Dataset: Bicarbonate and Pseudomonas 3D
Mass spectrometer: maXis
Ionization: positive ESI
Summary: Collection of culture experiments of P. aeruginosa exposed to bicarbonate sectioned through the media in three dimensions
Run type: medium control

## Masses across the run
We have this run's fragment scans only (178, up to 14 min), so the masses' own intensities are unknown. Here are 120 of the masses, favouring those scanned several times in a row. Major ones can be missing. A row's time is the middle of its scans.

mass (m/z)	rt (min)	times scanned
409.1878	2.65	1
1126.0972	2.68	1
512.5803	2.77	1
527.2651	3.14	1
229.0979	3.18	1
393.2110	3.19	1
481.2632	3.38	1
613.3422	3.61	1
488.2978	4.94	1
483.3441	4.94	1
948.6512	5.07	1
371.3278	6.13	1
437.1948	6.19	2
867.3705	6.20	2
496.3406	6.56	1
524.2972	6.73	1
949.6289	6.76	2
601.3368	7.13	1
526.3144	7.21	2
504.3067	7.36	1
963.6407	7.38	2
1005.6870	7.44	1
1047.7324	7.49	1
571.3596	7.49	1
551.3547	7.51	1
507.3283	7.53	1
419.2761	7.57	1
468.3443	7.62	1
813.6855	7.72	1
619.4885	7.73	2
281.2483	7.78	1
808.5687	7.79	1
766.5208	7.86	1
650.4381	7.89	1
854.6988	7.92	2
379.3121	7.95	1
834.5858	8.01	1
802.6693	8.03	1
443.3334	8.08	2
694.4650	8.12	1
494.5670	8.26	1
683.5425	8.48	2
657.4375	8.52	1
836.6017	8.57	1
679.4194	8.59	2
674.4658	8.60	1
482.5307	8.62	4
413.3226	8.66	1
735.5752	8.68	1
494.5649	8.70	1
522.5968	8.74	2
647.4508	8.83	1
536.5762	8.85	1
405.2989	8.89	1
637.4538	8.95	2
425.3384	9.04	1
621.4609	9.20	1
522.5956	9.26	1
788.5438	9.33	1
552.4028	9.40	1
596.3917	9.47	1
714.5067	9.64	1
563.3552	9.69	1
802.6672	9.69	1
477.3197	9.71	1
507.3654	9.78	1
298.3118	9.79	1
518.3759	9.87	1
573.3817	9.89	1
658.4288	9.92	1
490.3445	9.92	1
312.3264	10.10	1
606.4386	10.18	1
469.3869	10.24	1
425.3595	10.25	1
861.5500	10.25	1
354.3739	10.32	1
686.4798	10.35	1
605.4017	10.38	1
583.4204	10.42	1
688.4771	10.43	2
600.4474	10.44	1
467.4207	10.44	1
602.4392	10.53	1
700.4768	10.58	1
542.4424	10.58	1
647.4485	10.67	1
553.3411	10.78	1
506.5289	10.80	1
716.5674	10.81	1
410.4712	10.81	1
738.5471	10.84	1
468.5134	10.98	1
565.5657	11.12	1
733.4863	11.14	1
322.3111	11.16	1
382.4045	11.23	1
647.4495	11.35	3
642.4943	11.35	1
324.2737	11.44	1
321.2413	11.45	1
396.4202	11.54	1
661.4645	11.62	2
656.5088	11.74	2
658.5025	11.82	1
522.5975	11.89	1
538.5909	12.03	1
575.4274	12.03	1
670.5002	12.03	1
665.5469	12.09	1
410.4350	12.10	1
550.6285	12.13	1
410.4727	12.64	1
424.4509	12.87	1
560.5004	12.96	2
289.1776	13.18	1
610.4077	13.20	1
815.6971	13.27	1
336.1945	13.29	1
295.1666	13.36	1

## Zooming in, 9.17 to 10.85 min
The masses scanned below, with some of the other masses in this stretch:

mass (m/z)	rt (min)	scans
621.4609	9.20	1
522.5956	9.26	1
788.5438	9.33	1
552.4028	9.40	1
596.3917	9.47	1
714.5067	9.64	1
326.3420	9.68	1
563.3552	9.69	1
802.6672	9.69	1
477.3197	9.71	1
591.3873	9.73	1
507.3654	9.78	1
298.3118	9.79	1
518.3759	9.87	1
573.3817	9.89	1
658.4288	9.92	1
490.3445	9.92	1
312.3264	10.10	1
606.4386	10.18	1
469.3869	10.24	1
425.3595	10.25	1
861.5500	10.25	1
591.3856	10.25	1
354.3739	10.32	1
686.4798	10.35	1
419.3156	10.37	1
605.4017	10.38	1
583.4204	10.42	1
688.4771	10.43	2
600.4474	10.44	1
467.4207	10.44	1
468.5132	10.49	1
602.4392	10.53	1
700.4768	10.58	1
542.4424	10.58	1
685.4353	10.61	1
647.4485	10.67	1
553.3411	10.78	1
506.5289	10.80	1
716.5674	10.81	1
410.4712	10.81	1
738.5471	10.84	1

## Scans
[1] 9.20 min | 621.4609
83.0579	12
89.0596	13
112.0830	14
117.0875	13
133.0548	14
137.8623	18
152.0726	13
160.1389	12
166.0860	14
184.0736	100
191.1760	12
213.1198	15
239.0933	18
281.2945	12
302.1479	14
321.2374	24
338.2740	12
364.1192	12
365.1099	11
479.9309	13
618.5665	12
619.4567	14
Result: Low-mass fragments fit 89.0596 C4H9O2+.

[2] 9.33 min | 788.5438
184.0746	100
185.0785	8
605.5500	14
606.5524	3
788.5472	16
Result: Tentatively the lipid PC 34:3;O2 (C42H78NO10P, [M+H]+). Confidence 0.57.
Fragment ions: 788.5472 precursor; 605.5500 C39H73O4+; 184.0746 C12H10NO+

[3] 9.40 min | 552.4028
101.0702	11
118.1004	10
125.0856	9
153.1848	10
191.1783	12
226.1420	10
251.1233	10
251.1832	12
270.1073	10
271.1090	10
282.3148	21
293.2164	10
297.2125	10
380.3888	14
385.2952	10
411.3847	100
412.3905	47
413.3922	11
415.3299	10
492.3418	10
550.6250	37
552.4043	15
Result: lysophosphatidylethanolamine; LPE 23:0; C28H58NO7P; [M+H]+.
Fragment ions: 552.4043 precursor; 492.3418 C25H51NO6P+; 415.3299 C24H48O3P+; 411.3847 C26H51O3+; 380.3888 C25H50NO+; 282.3148 C19H40N+; 271.1090 C13H20O4P+; 226.1420 C12H20NO3+; 191.1783 C14H23+

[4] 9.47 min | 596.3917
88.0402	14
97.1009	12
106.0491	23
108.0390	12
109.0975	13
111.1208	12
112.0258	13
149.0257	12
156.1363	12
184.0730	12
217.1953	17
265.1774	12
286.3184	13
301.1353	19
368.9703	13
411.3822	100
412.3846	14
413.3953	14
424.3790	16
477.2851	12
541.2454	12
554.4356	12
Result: Tentatively the lipid PS O-23:0 (C29H58NO9P, [M+H]+). Confidence 0.57.
Fragment ions: 424.3790 C26H50NO3+; 413.3953 C26H53O3+; 411.3822 C26H51O3+; 265.1774 C16H25O3+; 217.1953 C16H25+; 184.0730 C5H15NO4P+; 106.0491 C3H8NO3+; 97.1009 C7H13+; 88.0402 C3H6NO2+

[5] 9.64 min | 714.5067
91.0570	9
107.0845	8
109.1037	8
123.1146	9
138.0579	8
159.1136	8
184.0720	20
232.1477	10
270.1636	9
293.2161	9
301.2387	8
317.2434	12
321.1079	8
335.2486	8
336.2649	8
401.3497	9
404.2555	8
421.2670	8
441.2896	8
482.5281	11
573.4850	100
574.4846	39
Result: The ion is C39H73NO8P+. Confidence 0.98.
Fragment ions: 574.4846 C36H64NO4+; 573.4850 C37H65O4+; 482.5281 C32H68NO+; 404.2555 C20H39NO5P+; 336.2649 C17H39NO3P+; 321.1079 C13H22O7P+; 301.2387 C17H33O4+; 184.0720 C5H15NO4P+; 107.0845 C8H11+

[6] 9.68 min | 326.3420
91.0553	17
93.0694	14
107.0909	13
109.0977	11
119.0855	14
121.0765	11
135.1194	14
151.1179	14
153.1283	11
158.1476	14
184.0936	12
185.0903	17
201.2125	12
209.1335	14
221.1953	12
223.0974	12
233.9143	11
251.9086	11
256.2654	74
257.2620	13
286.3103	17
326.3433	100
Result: Ion formula probably C21H44NO+. Some main peaks are unassigned, so the spectrum may be mixed.

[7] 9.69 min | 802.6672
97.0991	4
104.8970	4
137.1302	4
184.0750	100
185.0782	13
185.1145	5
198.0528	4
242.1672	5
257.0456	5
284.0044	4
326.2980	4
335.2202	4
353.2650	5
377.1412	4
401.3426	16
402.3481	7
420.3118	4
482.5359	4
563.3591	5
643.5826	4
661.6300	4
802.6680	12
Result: [M+H]+ of PC O-38:1, C46H92NO7P (rule-based lipid annotation).
Fragment ions: 802.6680 precursor; 401.3426 C27H45O2+; 335.2202 C20H31O4+; 184.0750 C12H10NO+

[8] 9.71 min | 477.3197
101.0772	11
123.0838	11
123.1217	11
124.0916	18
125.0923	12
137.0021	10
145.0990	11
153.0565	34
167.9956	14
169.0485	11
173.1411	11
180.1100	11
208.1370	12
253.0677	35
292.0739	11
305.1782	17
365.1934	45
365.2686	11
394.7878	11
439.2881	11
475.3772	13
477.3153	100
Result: Ion formula probably C26H46NaO6+. This scan alone may not settle the call.

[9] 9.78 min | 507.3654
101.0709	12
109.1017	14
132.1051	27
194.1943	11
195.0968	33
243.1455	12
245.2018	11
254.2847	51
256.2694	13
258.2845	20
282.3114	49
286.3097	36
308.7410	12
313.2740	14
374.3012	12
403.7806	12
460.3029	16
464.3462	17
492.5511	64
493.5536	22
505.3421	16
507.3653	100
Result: Low-mass fragments fit 109.1017 C8H13+, 101.0709 C4H9N2O+.

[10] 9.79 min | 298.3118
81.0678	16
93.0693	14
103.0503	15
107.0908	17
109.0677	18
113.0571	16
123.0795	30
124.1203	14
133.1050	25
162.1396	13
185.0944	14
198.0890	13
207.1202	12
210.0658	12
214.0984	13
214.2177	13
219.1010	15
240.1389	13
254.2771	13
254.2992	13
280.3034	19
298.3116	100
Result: Ion formula probably C19H40NO+. Some main peaks are unassigned, so the spectrum may be mixed.

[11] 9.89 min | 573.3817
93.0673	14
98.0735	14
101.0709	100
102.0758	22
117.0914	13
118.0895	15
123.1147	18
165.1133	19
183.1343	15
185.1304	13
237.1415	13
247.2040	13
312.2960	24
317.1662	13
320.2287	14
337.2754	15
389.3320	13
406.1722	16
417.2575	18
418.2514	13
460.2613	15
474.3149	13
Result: Low-mass fragments fit 101.0709 C4H9N2O+.

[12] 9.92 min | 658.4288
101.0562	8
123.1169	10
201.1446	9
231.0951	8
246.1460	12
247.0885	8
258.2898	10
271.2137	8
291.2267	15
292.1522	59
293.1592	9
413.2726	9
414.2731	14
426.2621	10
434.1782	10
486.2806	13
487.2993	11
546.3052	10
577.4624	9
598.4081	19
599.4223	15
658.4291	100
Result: Mass differences fit C2H4O2 to 598.4081. Low-mass fragments fit 123.1169 C9H15+.

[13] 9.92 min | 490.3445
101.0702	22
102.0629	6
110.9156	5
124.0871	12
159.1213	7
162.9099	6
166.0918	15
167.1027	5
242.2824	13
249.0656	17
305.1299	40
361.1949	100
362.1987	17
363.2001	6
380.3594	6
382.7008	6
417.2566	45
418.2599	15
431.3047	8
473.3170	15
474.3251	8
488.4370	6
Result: Ion formula probably C31H44N3O2+. This scan alone may not settle the call.

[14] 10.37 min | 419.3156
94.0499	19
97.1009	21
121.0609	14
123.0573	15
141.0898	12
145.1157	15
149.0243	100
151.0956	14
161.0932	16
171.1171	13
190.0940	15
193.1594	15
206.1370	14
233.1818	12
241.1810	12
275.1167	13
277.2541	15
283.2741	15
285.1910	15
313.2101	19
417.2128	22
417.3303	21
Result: Ion formula probably C26H43O4+. Some main peaks are unassigned, so the spectrum may be mixed.

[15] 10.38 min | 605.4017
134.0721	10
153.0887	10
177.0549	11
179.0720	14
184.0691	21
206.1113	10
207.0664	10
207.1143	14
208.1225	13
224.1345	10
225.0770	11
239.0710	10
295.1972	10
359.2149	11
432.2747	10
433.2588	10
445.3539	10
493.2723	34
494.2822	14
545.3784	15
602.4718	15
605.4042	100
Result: Ion formula probably C33H58NaO8+. This ion alone may not settle the call.

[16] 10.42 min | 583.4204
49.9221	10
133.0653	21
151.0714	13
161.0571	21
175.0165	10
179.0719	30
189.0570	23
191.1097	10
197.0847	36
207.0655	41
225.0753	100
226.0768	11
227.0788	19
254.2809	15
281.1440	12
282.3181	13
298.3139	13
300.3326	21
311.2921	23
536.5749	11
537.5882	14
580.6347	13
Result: Ion formula probably C33H59O8+. This ion alone may not settle the call. Some main peaks are unassigned, so the spectrum may be mixed.

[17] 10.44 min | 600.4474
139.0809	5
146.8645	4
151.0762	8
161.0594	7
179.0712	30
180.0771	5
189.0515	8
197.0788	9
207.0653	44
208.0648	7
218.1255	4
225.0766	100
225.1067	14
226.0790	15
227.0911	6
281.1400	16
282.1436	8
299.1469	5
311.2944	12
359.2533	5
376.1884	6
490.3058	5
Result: Likely formula C33H58O8 ([M+NH4]+, ion C33H62NO8+). Confidence 0.78.
Fragment ions: 311.2944 C20H39O2+; 299.1469 C15H23O6+; 227.0911 C11H15O5+; 225.0766 C11H13O5+; 207.0653 C11H11O4+; 179.0712 C10H11O3+; 161.0594 C10H9O2+; 151.0762 C9H11O2+

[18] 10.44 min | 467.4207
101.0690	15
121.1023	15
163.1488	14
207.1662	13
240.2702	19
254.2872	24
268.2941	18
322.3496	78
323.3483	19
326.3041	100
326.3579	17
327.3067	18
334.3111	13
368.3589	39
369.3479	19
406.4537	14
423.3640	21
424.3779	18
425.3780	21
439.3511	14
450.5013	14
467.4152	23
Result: Low-mass fragments fit 163.1488 C12H19+.

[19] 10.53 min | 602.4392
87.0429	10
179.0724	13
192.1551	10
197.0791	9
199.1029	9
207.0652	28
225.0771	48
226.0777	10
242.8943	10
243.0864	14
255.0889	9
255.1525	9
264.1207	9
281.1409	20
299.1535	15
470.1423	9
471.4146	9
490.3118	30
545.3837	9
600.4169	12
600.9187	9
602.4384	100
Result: Low-mass fragments fit 87.0429 C4H7O2+.

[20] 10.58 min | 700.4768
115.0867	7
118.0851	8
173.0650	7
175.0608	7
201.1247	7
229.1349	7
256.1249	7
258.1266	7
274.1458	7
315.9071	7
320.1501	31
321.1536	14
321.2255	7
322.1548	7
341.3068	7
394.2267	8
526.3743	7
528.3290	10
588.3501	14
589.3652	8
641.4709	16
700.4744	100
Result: Low-mass fragments fit 118.0851 C5H12NO2+, 115.0867 C5H11N2O+.

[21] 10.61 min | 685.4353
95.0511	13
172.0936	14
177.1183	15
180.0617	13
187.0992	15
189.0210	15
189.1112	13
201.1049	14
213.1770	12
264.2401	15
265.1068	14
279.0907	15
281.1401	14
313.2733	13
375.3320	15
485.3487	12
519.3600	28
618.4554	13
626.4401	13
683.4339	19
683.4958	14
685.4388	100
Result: The ion is C42H63NaO4P+. This ion alone may not settle the call.

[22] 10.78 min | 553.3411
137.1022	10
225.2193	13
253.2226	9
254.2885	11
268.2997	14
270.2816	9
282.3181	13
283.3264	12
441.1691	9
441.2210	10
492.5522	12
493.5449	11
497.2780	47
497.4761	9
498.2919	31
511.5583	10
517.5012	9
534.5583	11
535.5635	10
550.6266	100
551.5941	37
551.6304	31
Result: Mass differences fit C4H8 to 497.2780.

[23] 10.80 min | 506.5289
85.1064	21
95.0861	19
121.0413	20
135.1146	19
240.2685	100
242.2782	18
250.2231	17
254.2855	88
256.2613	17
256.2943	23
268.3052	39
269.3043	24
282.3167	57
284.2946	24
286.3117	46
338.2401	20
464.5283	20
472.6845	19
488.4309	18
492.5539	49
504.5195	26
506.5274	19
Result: Ion formula probably C34H68NO+. Some main peaks are unassigned, so the spectrum may be mixed.

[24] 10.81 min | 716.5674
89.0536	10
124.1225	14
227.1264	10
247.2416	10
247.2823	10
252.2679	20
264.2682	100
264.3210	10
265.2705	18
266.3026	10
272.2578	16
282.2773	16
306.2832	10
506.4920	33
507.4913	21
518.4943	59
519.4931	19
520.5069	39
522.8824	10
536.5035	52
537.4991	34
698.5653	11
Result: Likely formula C40H77NO9 ([M+H]+, ion C40H78NO9+). Confidence 0.95.
Fragment ions: 537.4991 C38H65O+; 536.5035 C34H66NO3+; 520.5069 C34H66NO2+; 519.4931 C38H63+; 518.4943 C34H64NO2+; 507.4913 C37H63+; 506.4920 C33H64NO2+; 282.2773 C18H36NO+; 272.2578 C16H34NO2+; 264.2682 C18H34N+; 252.2679 C17H34N+; 247.2416 C18H31+; 227.1264 C12H19O4+

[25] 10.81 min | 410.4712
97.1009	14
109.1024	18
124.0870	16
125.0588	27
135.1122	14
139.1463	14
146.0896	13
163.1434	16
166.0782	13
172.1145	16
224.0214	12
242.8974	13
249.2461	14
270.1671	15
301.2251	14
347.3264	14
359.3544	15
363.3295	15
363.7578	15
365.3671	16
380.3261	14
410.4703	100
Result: Ion formula probably C28H60N+. This scan alone may not settle the call. Some main peaks are unassigned, so the spectrum may be mixed.

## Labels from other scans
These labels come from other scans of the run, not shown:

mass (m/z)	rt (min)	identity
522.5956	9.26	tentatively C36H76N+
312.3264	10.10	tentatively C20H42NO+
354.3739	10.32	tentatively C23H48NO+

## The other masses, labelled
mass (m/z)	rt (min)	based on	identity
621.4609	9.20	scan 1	no label
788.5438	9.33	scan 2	tentatively PC 34:3;O2, C42H78NO10P [M+H]+
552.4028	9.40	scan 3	LPE 23:0, C28H58NO7P [M+H]+
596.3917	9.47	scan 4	tentatively PS O-23:0, C29H58NO9P [M+H]+
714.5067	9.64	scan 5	C39H73NO8P+
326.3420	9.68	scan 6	tentatively C21H44NO+ (the spectrum may be mixed)
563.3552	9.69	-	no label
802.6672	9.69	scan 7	PC O-38:1, C46H92NO7P [M+H]+
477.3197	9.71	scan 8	tentatively C26H46NaO6+
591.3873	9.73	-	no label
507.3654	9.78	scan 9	no label
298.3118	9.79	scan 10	tentatively C19H40NO+ (the spectrum may be mixed)
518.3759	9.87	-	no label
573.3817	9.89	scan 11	no label
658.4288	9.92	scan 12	no label
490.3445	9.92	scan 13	tentatively C31H44N3O2+
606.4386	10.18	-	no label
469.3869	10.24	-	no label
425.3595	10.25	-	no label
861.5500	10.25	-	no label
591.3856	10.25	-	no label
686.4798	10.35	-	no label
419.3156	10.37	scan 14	tentatively C26H43O4+ (the spectrum may be mixed)
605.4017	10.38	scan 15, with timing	probably [M+Na]+ of the molecule that gives 600.4474 (C33H58O8)
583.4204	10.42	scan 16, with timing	probably [M+H]+ of the molecule that gives 600.4474 (C33H58O8)
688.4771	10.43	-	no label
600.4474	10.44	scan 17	probably C33H58O8 [M+NH4]+
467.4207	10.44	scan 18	no label
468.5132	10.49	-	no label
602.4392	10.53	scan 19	no label
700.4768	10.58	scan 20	no label
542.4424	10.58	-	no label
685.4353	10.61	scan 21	probably C42H63NaO4P+
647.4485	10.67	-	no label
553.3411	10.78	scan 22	no label
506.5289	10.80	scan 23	tentatively C34H68NO+ (the spectrum may be mixed)
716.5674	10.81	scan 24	probably C40H77NO9 [M+H]+
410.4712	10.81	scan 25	tentatively C28H60N+ (the spectrum may be mixed)
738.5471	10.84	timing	probably [M+Na]+ of the molecule that gives 716.5674 (C40H77NO9)

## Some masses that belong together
- At 10.44 min, 3 masses probably come from one molecule, C33H58O8: 600.4474 [M+NH4]+, 583.4204 [M+H]+ and 605.4017 [M+Na]+.
- At 10.81 min, 2 masses probably come from one molecule, C40H77NO9: 716.5674 [M+H]+ and 738.5471 [M+Na]+.